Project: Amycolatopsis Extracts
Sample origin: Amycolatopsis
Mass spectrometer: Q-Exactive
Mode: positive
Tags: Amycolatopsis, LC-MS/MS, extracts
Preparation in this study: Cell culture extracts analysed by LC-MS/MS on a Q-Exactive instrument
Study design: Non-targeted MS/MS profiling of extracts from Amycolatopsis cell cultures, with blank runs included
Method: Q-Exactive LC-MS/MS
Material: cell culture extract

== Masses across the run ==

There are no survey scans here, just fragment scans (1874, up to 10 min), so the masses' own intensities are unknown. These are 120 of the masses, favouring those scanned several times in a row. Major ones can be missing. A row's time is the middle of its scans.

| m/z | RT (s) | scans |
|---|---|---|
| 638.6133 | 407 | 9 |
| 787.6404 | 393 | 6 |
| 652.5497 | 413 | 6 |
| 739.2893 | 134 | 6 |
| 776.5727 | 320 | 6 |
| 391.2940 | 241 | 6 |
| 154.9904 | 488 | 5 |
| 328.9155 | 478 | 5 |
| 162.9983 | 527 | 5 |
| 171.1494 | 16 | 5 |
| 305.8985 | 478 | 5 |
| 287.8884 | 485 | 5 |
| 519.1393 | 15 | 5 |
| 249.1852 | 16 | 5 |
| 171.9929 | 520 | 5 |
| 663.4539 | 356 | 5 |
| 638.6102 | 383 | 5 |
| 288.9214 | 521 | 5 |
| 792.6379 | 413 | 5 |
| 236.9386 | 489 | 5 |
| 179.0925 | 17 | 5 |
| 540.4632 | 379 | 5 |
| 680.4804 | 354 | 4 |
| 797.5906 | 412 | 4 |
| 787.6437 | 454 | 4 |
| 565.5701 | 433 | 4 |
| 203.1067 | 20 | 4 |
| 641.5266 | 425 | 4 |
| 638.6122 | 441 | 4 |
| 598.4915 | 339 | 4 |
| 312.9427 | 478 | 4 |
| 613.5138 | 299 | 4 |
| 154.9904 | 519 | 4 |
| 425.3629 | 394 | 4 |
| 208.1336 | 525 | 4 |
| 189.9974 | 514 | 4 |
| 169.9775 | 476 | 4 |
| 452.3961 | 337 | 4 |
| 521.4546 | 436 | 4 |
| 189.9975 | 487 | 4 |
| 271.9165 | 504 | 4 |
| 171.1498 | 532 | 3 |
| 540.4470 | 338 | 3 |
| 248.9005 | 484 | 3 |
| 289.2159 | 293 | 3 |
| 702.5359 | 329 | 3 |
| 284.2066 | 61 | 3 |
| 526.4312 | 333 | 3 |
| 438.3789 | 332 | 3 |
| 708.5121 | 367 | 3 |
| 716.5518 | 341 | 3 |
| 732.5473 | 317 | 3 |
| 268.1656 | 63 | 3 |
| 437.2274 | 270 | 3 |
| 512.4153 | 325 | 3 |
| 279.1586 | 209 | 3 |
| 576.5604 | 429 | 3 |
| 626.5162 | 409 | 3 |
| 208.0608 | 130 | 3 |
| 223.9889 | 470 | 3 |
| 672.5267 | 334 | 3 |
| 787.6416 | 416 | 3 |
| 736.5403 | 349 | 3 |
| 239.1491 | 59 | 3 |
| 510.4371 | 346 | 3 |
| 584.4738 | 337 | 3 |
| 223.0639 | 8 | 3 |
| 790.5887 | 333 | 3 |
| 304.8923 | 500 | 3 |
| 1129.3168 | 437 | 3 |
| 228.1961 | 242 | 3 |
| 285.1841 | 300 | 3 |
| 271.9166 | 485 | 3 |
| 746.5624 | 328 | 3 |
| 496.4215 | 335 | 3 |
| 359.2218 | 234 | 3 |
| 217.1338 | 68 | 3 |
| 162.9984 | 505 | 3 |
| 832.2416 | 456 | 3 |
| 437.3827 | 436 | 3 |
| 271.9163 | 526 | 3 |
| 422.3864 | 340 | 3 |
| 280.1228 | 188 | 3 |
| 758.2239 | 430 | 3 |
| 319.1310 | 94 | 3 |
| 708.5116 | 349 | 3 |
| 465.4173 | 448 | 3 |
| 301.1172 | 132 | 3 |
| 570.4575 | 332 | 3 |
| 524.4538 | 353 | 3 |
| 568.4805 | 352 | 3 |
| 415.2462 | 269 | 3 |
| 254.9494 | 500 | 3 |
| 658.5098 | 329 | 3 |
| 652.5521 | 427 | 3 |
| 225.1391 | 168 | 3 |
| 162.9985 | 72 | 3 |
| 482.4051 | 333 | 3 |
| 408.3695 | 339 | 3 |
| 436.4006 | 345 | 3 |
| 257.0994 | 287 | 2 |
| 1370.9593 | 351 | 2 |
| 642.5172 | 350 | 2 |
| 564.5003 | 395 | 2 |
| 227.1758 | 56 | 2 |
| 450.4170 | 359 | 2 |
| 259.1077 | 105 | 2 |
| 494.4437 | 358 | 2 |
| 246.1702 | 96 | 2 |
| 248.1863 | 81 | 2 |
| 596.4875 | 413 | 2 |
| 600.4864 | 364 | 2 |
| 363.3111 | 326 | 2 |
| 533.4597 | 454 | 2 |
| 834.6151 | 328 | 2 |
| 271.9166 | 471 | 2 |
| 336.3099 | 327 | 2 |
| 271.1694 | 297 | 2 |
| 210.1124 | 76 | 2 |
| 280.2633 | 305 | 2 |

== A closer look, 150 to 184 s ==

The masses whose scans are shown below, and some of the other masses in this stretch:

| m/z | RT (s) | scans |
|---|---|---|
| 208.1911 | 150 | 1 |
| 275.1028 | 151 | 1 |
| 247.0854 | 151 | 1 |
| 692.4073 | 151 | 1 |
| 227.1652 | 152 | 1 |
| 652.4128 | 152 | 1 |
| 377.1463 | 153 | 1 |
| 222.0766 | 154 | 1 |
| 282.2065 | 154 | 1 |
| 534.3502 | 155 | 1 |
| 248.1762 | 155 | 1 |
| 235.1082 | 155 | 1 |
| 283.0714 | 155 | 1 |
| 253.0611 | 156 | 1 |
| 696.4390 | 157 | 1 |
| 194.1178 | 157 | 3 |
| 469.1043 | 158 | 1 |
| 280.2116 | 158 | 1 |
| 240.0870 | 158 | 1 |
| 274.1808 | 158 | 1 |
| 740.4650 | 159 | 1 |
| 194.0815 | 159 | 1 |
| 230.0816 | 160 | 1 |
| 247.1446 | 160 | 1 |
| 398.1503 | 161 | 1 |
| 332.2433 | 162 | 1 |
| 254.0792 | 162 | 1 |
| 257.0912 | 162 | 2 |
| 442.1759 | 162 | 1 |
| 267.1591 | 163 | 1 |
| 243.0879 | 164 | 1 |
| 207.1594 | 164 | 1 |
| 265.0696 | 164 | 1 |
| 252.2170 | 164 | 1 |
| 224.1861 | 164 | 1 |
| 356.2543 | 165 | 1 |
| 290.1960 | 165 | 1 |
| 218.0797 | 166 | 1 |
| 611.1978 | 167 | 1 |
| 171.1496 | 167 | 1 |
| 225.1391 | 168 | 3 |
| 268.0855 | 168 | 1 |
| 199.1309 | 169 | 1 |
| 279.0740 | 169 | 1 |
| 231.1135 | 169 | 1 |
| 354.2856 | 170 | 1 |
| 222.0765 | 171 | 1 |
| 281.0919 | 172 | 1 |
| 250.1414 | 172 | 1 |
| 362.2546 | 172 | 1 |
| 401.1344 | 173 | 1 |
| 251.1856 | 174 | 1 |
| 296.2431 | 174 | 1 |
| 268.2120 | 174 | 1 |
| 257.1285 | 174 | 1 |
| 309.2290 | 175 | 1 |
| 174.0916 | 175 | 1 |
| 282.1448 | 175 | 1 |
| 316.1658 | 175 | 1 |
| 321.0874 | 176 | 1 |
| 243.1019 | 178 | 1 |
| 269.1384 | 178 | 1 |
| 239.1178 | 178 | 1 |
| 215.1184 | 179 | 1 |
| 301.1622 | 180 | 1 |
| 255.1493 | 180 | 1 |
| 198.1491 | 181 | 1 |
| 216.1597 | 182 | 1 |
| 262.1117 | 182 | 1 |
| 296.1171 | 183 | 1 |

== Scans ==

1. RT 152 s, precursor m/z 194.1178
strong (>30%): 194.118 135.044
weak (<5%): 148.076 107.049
Tentatively (4-carboxyphenyl)methyl-trimethylazanium, C[N+](C)(C)Cc1ccc(C(=O)O)cc1 or a related isomer (C11H16NO2, [M]+).
Peak assignments: m/z 194.118 C11H16NO2+ precursor | m/z 148.076 C9H10NO+ (loss of C2H6O) | m/z 135.044 C8H7O2+ (loss of C3H9N) | m/z 107.049 C7H7O+ (loss of C4H9NO)
Candidates for C11H16NO2 [M]+, with the chance of each: (4-carboxyphenyl)methyl-trimethylazanium, C[N+](C)(C)Cc1ccc(C(=O)O)cc1: 33% | (3-carboxyphenyl)methyl-trimethylazanium, C[N+](C)(C)Cc1cccc(C(=O)O)c1: 6% | not listed: 61%

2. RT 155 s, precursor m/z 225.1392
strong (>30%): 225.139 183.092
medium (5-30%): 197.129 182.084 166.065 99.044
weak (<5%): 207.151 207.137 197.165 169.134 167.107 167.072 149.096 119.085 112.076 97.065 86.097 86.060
Tentative composition C15H17N2+. This spectrum alone may not be enough to confirm it.
Peak assignments: m/z 225.139 C15H17N2+ precursor | m/z 183.092 C12H11N2+ (loss of C3H6) | m/z 182.084 C12H10N2+• | m/z 166.065 C12H8N+ (loss of C3H9N) | m/z 119.085 C9H11+ | m/z 86.097 C5H12N+

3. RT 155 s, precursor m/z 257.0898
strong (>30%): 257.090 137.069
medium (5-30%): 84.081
Tentative composition C12H14N2NaO3+.
Peak assignments: m/z 257.090 C12H14N2NaO3+ precursor | m/z 137.069 C5H10N2NaO+ | m/z 84.081 C5H10N+

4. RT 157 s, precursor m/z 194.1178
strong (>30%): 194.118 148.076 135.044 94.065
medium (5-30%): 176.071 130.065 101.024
Ion C11H16NO2+, likely [M+H]+ of C11H15NO2; structure open.
Peak assignments: m/z 194.118 C11H16NO2+ precursor | m/z 148.076 C9H10NO+ (loss of C2H6O) | m/z 135.044 C8H7O2+ (loss of C3H9N) | m/z 130.065 C9H8N+ | m/z 94.065 C6H8N+
Candidates for C11H15NO2 [M+H]+, with the chance of each: Ethyl 2-(ethylamino)benzoate, CCNc1ccccc1C(=O)OCC: 35% | not listed: 65%

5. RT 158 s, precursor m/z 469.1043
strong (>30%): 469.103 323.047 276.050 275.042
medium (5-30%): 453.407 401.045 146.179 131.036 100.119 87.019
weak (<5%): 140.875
Ranked ion formulas (unconfirmed): C21H22N2NaO7S+ 0.08. Precursor loses C6H10O4 to 323.047.

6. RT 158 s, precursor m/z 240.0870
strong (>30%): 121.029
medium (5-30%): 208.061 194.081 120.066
Ion C11H14NO5+, likely [M+H]+ of C11H13NO5; structure open. Class: Benzene and substituted derivatives.
Peak assignments: m/z 208.061 C10H10NO4+ (loss of CH4O) | m/z 194.081 C10H12NO3+ (loss of CH2O2) | m/z 121.029 C7H5O2+ | m/z 120.066 C4H10NO3+
Candidates for C11H13NO5 [M+H]+, with the chance of each: methyl (2S)-3-hydroxy-2-[(2-hydroxybenzoyl)amino]propanoate, COC(=O)C(CO)NC(=O)c1ccccc1O (in silico): 10% | not listed: 90%

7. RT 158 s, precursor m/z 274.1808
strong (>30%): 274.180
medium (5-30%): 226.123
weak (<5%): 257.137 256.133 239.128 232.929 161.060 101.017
Tentative composition C17H24NO2+.
Peak assignments: m/z 274.180 C17H24NO2+ precursor | m/z 226.123 C15H16NO+ | m/z 161.060 C10H9O2+

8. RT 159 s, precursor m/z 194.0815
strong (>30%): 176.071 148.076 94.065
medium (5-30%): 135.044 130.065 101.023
Tentatively 4-Anilino-4-oxobutanoic acid, O=C(O)CCC(=O)Nc1ccccc1 (C10H11NO3, [M+H]+).
Peak assignments: m/z 176.071 C10H10NO2+ (loss of H2O) | m/z 148.076 C9H10NO+ (loss of CH2O2) | m/z 135.044 C8H7O2+ (loss of C2H5NO) | m/z 130.065 C9H8N+ (loss of CH2O2 + H2O) | m/z 101.023 C4H5O3+ (loss of C6H7N) | m/z 94.065 C6H8N+
Candidates for C10H11NO3 [M+H]+, with the chance of each: 4-Anilino-4-oxobutanoic acid, O=C(O)CCC(=O)Nc1ccccc1: 57% | not listed: 43%

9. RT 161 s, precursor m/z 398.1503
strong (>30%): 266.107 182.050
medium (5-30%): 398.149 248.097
Likely 2-Methylthioribosyl-trans-zeatin, CSc1nc(NCC=C(C)CO)c2ncn(C3OC(CO)C(O)C3O)c2n1 (C16H23N5O5S, [M+H]+).
Peak assignments: m/z 398.149 C16H24N5O5S+ precursor | m/z 266.107 C11H16N5OS+ (piece *n1cnc2c(NCC=C(C)CO)nc(SC)nc21) | m/z 248.097 C11H14N5S+ | m/z 182.050 C6H8N5S+
Candidates for C16H23N5O5S [M+H]+, with the chance of each: 2-Methylthioribosyl-trans-zeatin, CSc1nc(NCC=C(C)CO)c2ncn(C3OC(CO)C(O)C3O)c2n1: 71% | not listed: 29%

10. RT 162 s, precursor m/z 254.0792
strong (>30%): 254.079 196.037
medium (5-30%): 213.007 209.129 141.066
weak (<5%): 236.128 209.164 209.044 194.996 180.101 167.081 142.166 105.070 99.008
Small ions: 105.070 C8H9+, 99.008 C4H3O3+.

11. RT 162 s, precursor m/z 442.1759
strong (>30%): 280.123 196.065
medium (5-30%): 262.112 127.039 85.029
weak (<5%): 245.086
Precursor loses C6H10O5 to 280.123, C6H12O6 to 262.112. Small ions: 85.029 C4H5O2+.

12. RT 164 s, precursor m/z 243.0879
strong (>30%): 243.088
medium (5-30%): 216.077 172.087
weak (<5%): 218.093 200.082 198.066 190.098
Neutral formula C12H10N4O2 ([M+H]+); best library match lumichrome, SMILES O=c1[nH]c(=O)c2nc3cc(C)c(C)cc3nc2[nH]1. Belongs to Organoheterocyclic compounds > Pteridines and derivatives.
Peak assignments: m/z 243.088 C12H11N4O2+ precursor | m/z 216.077 C11H10N3O2+ (loss of HCN) | m/z 200.082 C11H10N3O+ (loss of HNCO) | m/z 198.066 C11H8N3O+ (loss of CH3NO) | m/z 172.087 C10H10N3+ (loss of C2HNO2)

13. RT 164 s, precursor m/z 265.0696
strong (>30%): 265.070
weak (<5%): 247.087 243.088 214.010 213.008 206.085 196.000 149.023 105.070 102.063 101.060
Comes out with scan 12, and together they fit one molecule, C12H10N4O2, as [M+H]+ there and [M+Na]+ here. Without that clue: Tentative composition C13H13O6+. This scan alone may not settle the call.

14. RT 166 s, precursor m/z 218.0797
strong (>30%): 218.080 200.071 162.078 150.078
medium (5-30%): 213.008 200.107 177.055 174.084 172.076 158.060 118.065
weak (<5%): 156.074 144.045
Precursor loses C2H4O2 to 158.060. Small ions: 118.065 C8H8N+.

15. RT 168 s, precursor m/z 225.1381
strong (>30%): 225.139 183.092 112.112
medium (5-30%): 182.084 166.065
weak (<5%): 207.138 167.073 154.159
Tentative composition C15H17N2+. This spectrum alone may not be enough to confirm it.
Peak assignments: m/z 225.139 C15H17N2+ precursor | m/z 183.092 C12H11N2+ (loss of C3H6) | m/z 182.084 C12H10N2+• | m/z 166.065 C12H8N+ (loss of C3H9N)

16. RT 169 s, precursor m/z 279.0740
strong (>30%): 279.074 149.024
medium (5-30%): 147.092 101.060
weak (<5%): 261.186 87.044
Ion C14H12N2NaO3+, likely [M+Na]+ of C14H12N2O3; structure open. This ion alone may not settle the call.
Peak assignments: m/z 279.074 C14H12N2NaO3+ precursor | m/z 149.024 C8H5O3+ | m/z 87.044 C4H7O2+

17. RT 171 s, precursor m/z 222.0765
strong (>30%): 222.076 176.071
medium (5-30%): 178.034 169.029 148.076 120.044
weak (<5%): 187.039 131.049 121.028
Ion C11H12NO4+, likely [M+H]+ of C11H11NO4; structure open.
Peak assignments: m/z 222.076 C11H12NO4+ precursor | m/z 187.039 C11H7O3+ (loss of H2O + NH3) | m/z 176.071 C10H10NO2+ (loss of CH2O2) | m/z 148.076 C9H10NO+ (loss of C2H2O3) | m/z 131.049 C9H7O+ (loss of C2H5NO3) | m/z 121.028 C7H5O2+ | m/z 120.044 C7H6NO+
Candidates for C11H11NO4 [M+H]+, with the chance of each: 1-(4-hydroxyphenyl)-5-oxopyrrolidine-2-carboxylic acid, O=C(O)C1CCC(=O)N1c1ccc(O)cc1: 16% | O=C(O)C1CCC(=O)N1c1ccccc1O (in silico): 7% | not listed: 77%

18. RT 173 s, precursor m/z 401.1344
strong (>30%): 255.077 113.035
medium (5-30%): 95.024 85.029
Tentative composition C20H21N2O7+.
Peak assignments: m/z 255.077 C14H11N2O3+ | m/z 113.035 C4H5N2O2+ | m/z 95.024 C4H3N2O+ | m/z 85.029 C4H5O2+
Candidates for C20H20N2O7 [M+H]+, with the chance of each: Solphenazine E, COC(=O)c1cccc2nc3c(OC4OC(C)C(O)C(O)C4O)cccc3nc12: 42% | not listed: 58%

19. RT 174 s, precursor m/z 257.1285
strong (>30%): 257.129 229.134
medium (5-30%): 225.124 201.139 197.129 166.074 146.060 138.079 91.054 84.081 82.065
Composition C15H17N2O2+; not identified further. Class: Carboxylic acids and derivatives.
Peak assignments: m/z 257.129 C15H17N2O2+ precursor | m/z 229.134 C14H17N2O+ (loss of CO) | m/z 201.139 C13H17N2+ (loss of C2O2) | m/z 146.060 C9H8NO+ | m/z 91.054 C7H7+ | m/z 84.081 C5H10N+ | m/z 82.065 C5H8N+

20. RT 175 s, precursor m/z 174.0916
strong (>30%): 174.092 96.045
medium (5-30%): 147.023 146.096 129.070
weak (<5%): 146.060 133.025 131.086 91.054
Composition C11H12NO+; not identified further.
Peak assignments: m/z 174.092 C11H12NO+ precursor | m/z 146.096 C10H12N+ (loss of CO) | m/z 146.060 C9H8NO+ (loss of C2H4) | m/z 131.086 C10H11+ (loss of HNCO) | m/z 129.070 C10H9+ (loss of CH3NO) | m/z 96.045 C5H6NO+ (loss of C6H6) | m/z 91.054 C7H7+ (loss of C4H5NO)

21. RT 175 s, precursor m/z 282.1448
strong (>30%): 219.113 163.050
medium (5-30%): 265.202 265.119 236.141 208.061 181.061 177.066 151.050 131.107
Ion C13H20N3O4+, likely [M+H]+ of C13H19N3O4; structure open. Class: Carboxylic acids and derivatives.
Peak assignments: m/z 265.119 C13H17N2O4+ (loss of NH3) | m/z 236.141 C12H18N3O2+ (loss of CH2O2) | m/z 219.113 C12H15N2O2+ (loss of CH5NO2) | m/z 208.061 C10H10NO4+ (loss of C3H10N2) | m/z 181.061 C8H9N2O3+ | m/z 177.066 C9H9N2O2+ | m/z 163.050 C8H7N2O2+ | m/z 151.050 C7H7N2O2+ | m/z 131.107 C7H15O2+

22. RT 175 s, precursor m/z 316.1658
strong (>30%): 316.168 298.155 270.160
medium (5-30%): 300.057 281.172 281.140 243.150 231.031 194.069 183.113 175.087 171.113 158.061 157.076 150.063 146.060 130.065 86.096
C17H21N3O3, [M+H]+: CC(C)CC1NC(=O)C2CC3(O)c4ccccc4NC3N2C1=O or an isomer (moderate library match). (Indoles and derivatives).
Peak assignments: m/z 316.168 C17H22N3O3+ precursor | m/z 298.155 C17H20N3O2+ (loss of H2O) | m/z 270.160 C16H20N3O+ (loss of CH2O2) | m/z 243.150 C15H19N2O+ (loss of C2H3NO2) | m/z 183.113 C9H15N2O2+ | m/z 175.087 C10H11N2O+ | m/z 171.113 C8H15N2O2+ | m/z 157.076 C10H9N2+ | m/z 146.060 C9H8NO+ | m/z 130.065 C9H8N+ | m/z 86.096 C5H12N+

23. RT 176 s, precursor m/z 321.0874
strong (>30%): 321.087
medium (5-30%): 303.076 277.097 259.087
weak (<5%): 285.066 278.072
Ion C18H13N2O4+, likely [M+H]+ of C18H12N2O4; structure open.
Peak assignments: m/z 321.087 C18H13N2O4+ precursor | m/z 303.076 C18H11N2O3+ (loss of H2O) | m/z 277.097 C17H13N2O2+ (loss of CO2) | m/z 259.087 C17H11N2O+ (loss of CH2O3)

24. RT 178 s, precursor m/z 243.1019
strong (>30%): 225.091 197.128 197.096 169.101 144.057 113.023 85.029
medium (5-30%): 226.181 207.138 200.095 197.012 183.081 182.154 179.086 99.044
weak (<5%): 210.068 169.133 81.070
Composition C15H15O3+; not identified further.
Peak assignments: m/z 225.091 C15H13O2+ (loss of H2O) | m/z 197.096 C14H13O+ (loss of CH2O2) | m/z 183.081 C13H11O+ (loss of C2H4O2) | m/z 179.086 C14H11+ (loss of CH2O2 + H2O) | m/z 169.101 C13H13+ (loss of C2H2O3) | m/z 144.057 C10H8O+• | m/z 113.023 C5H5O3+ | m/z 99.044 C5H7O2+ | m/z 85.029 C4H5O2+ | m/z 81.070 C6H9+

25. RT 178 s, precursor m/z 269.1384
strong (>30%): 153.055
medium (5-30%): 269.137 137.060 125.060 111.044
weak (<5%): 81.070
Tentative composition C14H21O5+.
Peak assignments: m/z 269.137 C14H21O5+ precursor | m/z 153.055 C8H9O3+ | m/z 137.060 C8H9O2+ | m/z 125.060 C7H9O2+ | m/z 111.044 C6H7O2+ | m/z 81.070 C6H9+

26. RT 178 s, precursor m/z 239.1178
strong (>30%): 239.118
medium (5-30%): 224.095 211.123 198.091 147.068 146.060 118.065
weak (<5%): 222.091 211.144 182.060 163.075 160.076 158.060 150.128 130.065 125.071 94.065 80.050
Composition C15H15N2O+; not identified further.
Peak assignments: m/z 239.118 C15H15N2O+ precursor | m/z 224.095 C14H12N2O+• | m/z 222.091 C15H12NO+ (loss of NH3) | m/z 211.123 C14H15N2+ (loss of CO) | m/z 198.091 C13H12NO+ (loss of C2H3N) | m/z 182.060 C12H8NO+ (loss of C3H7N) | m/z 160.076 C10H10NO+ (loss of C5H5N) | m/z 158.060 C10H8NO+ (loss of C5H7N) | m/z 147.068 C9H9NO+• | m/z 146.060 C9H8NO+ (loss of C6H7N) | m/z 130.065 C9H8N+ | m/z 125.071 C6H9N2O+ | m/z 118.065 C8H8N+ | m/z 94.065 C6H8N+ | m/z 80.050 C5H6N+

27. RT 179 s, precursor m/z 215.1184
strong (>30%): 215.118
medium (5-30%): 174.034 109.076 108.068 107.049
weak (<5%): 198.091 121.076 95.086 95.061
Ion C13H15N2O+, likely [M+H]+ of C13H14N2O; structure open.
Peak assignments: m/z 215.118 C13H15N2O+ precursor | m/z 198.091 C13H12NO+ (loss of NH3) | m/z 121.076 C7H9N2+ (loss of C6H6O) | m/z 109.076 C6H9N2+ | m/z 108.068 C6H8N2+• | m/z 107.049 C7H7O+ | m/z 95.086 C7H11+ | m/z 95.061 C5H7N2+

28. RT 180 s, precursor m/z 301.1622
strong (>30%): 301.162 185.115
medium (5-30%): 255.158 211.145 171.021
Tentative composition C13H26NaO6+.
Peak assignments: m/z 301.162 C13H26NaO6+ precursor | m/z 255.158 C12H24NaO4+ (loss of CH2O2) | m/z 185.115 C8H18NaO3+

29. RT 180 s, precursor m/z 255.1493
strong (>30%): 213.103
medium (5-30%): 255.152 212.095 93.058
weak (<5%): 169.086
Ion C16H19N2O+, likely [M+H]+ of C16H18N2O; structure open.
Peak assignments: m/z 255.152 C16H19N2O+ precursor | m/z 213.103 C13H13N2O+ (loss of C3H6) | m/z 212.095 C13H12N2O+•

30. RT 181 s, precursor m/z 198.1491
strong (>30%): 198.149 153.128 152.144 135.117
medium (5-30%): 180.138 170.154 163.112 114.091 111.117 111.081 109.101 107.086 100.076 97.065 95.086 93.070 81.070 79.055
Composition C11H20NO2+; not identified further.
Peak assignments: m/z 198.149 C11H20NO2+ precursor | m/z 180.138 C11H18NO+ (loss of H2O) | m/z 170.154 C10H20NO+ (loss of CO) | m/z 163.112 C11H15O+ (loss of H2O + NH3) | m/z 153.128 C10H17O+ (loss of CH3NO) | m/z 152.144 C10H18N+ (loss of CH2O2) | m/z 135.117 C10H15+ (loss of CH5NO2) | m/z 114.091 C6H12NO+ (loss of C5H8O) | m/z 111.117 C8H15+ (loss of C3H5NO2) | m/z 111.081 C7H11O+ (loss of C4H9NO) | m/z 109.101 C8H13+ (loss of C3H7NO2) | m/z 107.086 C8H11+ (loss of C3H9NO2) | m/z 100.076 C5H10NO+ (loss of C6H10O) | m/z 97.065 C6H9O+ | m/z 95.086 C7H11+ | m/z 93.070 C7H9+ | m/z 81.070 C6H9+ | m/z 79.055 C6H7+

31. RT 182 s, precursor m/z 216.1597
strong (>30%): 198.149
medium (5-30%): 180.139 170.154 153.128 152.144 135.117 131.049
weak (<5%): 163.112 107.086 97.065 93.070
Ion C11H22NO3+, likely [M+H]+ of C11H21NO3; structure open.
Peak assignments: m/z 198.149 C11H20NO2+ (loss of H2O) | m/z 180.139 C11H18NO+ (loss of 2 H2O) | m/z 170.154 C10H20NO+ (loss of CH2O2) | m/z 163.112 C11H15O+ (loss of 2 H2O + NH3) | m/z 153.128 C10H17O+ (loss of CH5NO2) | m/z 152.144 C10H18N+ (loss of CH2O2 + H2O) | m/z 135.117 C10H15+ | m/z 107.086 C8H11+ | m/z 97.065 C6H9O+ | m/z 93.070 C7H9+
Candidates for C11H21NO3 [M+H]+, with the chance of each: 11-amino-11-oxoundecanoic acid, NC(=O)CCCCCCCCCC(=O)O (in silico): 19% | 11-amino-2-oxoundecanoic acid, NCCCCCCCCCC(=O)C(=O)O: 3% | not listed: 78%

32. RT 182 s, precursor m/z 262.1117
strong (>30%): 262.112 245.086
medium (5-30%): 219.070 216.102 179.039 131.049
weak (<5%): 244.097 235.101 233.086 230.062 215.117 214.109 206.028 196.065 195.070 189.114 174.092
Tentative composition C12H16N5S+.
Peak assignments: m/z 262.112 C12H16N5S+ precursor | m/z 245.086 C12H13N4S+ (loss of NH3) | m/z 235.101 C11H15N4S+ (loss of HCN) | m/z 233.086 C11H13N4S+ (loss of CH3N) | m/z 230.062 C11H10N4S+• | m/z 219.070 C10H11N4S+ (loss of C2H5N) | m/z 214.109 C11H12N5+ (loss of CH4S) | m/z 196.065 C7H10N5S+ (loss of C5H6) | m/z 195.070 C8H11N4S+ (loss of C4H5N) | m/z 189.114 C10H13N4+ (loss of C2H3NS) | m/z 179.039 C7H7N4S+ (loss of C5H9N)

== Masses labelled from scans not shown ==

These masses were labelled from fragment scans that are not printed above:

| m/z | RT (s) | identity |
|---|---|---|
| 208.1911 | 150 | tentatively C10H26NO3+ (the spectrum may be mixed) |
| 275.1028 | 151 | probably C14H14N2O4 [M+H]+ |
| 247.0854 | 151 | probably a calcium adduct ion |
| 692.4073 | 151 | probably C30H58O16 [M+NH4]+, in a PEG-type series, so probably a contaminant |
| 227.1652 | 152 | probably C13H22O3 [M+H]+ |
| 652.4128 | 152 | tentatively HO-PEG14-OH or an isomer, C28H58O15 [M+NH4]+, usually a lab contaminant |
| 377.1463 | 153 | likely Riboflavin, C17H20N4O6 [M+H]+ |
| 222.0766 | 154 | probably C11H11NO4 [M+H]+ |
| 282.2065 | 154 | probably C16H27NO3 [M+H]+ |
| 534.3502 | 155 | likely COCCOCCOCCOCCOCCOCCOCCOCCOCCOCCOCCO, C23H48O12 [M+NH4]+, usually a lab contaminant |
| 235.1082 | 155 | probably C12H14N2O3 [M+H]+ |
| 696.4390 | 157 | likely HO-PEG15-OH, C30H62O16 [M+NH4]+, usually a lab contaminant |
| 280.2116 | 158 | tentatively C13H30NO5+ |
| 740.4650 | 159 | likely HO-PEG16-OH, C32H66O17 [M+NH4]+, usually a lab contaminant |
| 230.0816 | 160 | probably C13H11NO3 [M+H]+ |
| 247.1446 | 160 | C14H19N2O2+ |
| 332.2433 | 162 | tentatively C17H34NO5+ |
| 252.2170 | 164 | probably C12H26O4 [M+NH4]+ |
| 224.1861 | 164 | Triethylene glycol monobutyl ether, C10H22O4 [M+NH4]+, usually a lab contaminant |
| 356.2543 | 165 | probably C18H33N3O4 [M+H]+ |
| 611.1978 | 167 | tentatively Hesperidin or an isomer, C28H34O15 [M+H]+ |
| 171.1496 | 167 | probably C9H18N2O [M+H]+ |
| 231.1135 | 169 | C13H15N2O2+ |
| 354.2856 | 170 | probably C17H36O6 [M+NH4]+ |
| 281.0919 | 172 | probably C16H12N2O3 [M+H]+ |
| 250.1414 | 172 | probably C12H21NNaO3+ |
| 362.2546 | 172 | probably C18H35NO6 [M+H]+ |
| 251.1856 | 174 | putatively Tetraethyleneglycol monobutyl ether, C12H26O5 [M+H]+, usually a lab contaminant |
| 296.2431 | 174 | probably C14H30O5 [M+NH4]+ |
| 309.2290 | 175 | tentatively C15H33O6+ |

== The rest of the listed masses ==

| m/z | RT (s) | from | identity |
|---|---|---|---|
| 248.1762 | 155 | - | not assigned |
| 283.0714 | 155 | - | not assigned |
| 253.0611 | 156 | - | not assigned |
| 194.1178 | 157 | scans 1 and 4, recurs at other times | tentatively (4-carboxyphenyl)methyl-trimethylazanium or an isomer, C11H16NO2 [M]+, usually a lab contaminant (perhaps background, or a peak's tail) |
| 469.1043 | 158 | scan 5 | not assigned |
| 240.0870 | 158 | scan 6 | probably C11H13NO5 [M+H]+ |
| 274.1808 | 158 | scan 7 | tentatively C17H24NO2+ |
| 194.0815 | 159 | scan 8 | tentatively 4-Anilino-4-oxobutanoic acid, C10H11NO3 [M+H]+ |
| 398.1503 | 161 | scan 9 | likely 2-Methylthioribosyl-trans-zeatin, C16H23N5O5S [M+H]+ |
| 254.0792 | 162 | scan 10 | not assigned |
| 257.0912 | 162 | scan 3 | tentatively C12H14N2NaO3+ |
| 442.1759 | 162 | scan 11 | not assigned |
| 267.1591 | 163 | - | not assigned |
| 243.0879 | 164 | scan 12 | putatively lumichrome, C12H10N4O2 [M+H]+ |
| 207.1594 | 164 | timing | probably [M+H]+ of the molecule that gives 224.1861 (Triethylene glycol monobutyl ether), usually a lab contaminant |
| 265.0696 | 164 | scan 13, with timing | tentatively C13H13O6+, though it may just be [M+Na]+ of the molecule that gives 243.0879 (putatively lumichrome) |
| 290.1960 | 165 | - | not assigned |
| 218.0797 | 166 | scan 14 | not assigned |
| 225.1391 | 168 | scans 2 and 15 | tentatively C15H17N2+ |
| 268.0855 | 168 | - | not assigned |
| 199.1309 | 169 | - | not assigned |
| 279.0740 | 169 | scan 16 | probably C14H12N2O3 [M+Na]+ |
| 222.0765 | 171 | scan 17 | probably C11H11NO4 [M+H]+ |
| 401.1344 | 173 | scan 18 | tentatively C20H21N2O7+ |
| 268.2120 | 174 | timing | probably [M+NH4]+ of the molecule that gives 251.1856 (putatively Tetraethyleneglycol monobutyl ether), usually a lab contaminant |
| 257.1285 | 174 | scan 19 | C15H17N2O2+ |
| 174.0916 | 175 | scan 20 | C11H12NO+ |
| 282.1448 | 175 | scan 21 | probably C13H19N3O4 [M+H]+ |
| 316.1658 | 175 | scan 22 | tentatively CC(C)CC1NC(=O)C2CC3(O)c4ccccc4NC3N2C1=O or an isomer, C17H21N3O3 [M+H]+ |
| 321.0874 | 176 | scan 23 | probably C18H12N2O4 [M+H]+ |
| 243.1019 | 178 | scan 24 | C15H15O3+ |
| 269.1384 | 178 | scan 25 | tentatively C14H21O5+ |
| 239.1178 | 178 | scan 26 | C15H15N2O+ |
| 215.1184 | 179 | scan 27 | probably C13H14N2O [M+H]+ |
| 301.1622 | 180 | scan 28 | tentatively C13H26NaO6+ |
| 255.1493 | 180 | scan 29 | probably C16H18N2O [M+H]+ |
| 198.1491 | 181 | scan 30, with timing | probably [M+H-H2O]+ of the molecule that gives 216.1597 (C11H21NO3) |
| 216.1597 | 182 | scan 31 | probably C11H21NO3 [M+H]+ |
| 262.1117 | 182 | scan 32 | tentatively C12H16N5S+ |
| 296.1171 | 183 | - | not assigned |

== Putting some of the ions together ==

- At 164 s, 2 masses probably come from one molecule, Triethylene glycol monobutyl ether (C10H22O4), usually a lab contaminant: 224.1861 [M+NH4]+ and 207.1594 [M+H]+.
- At 174 s, 2 masses probably come from one molecule, putatively Tetraethyleneglycol monobutyl ether (C12H26O5), usually a lab contaminant: 251.1856 [M+H]+ and 268.2120 [M+NH4]+.
- At 182 s, 2 masses probably come from one molecule, C11H21NO3: 216.1597 [M+H]+ and 198.1491 [M+H-H2O]+.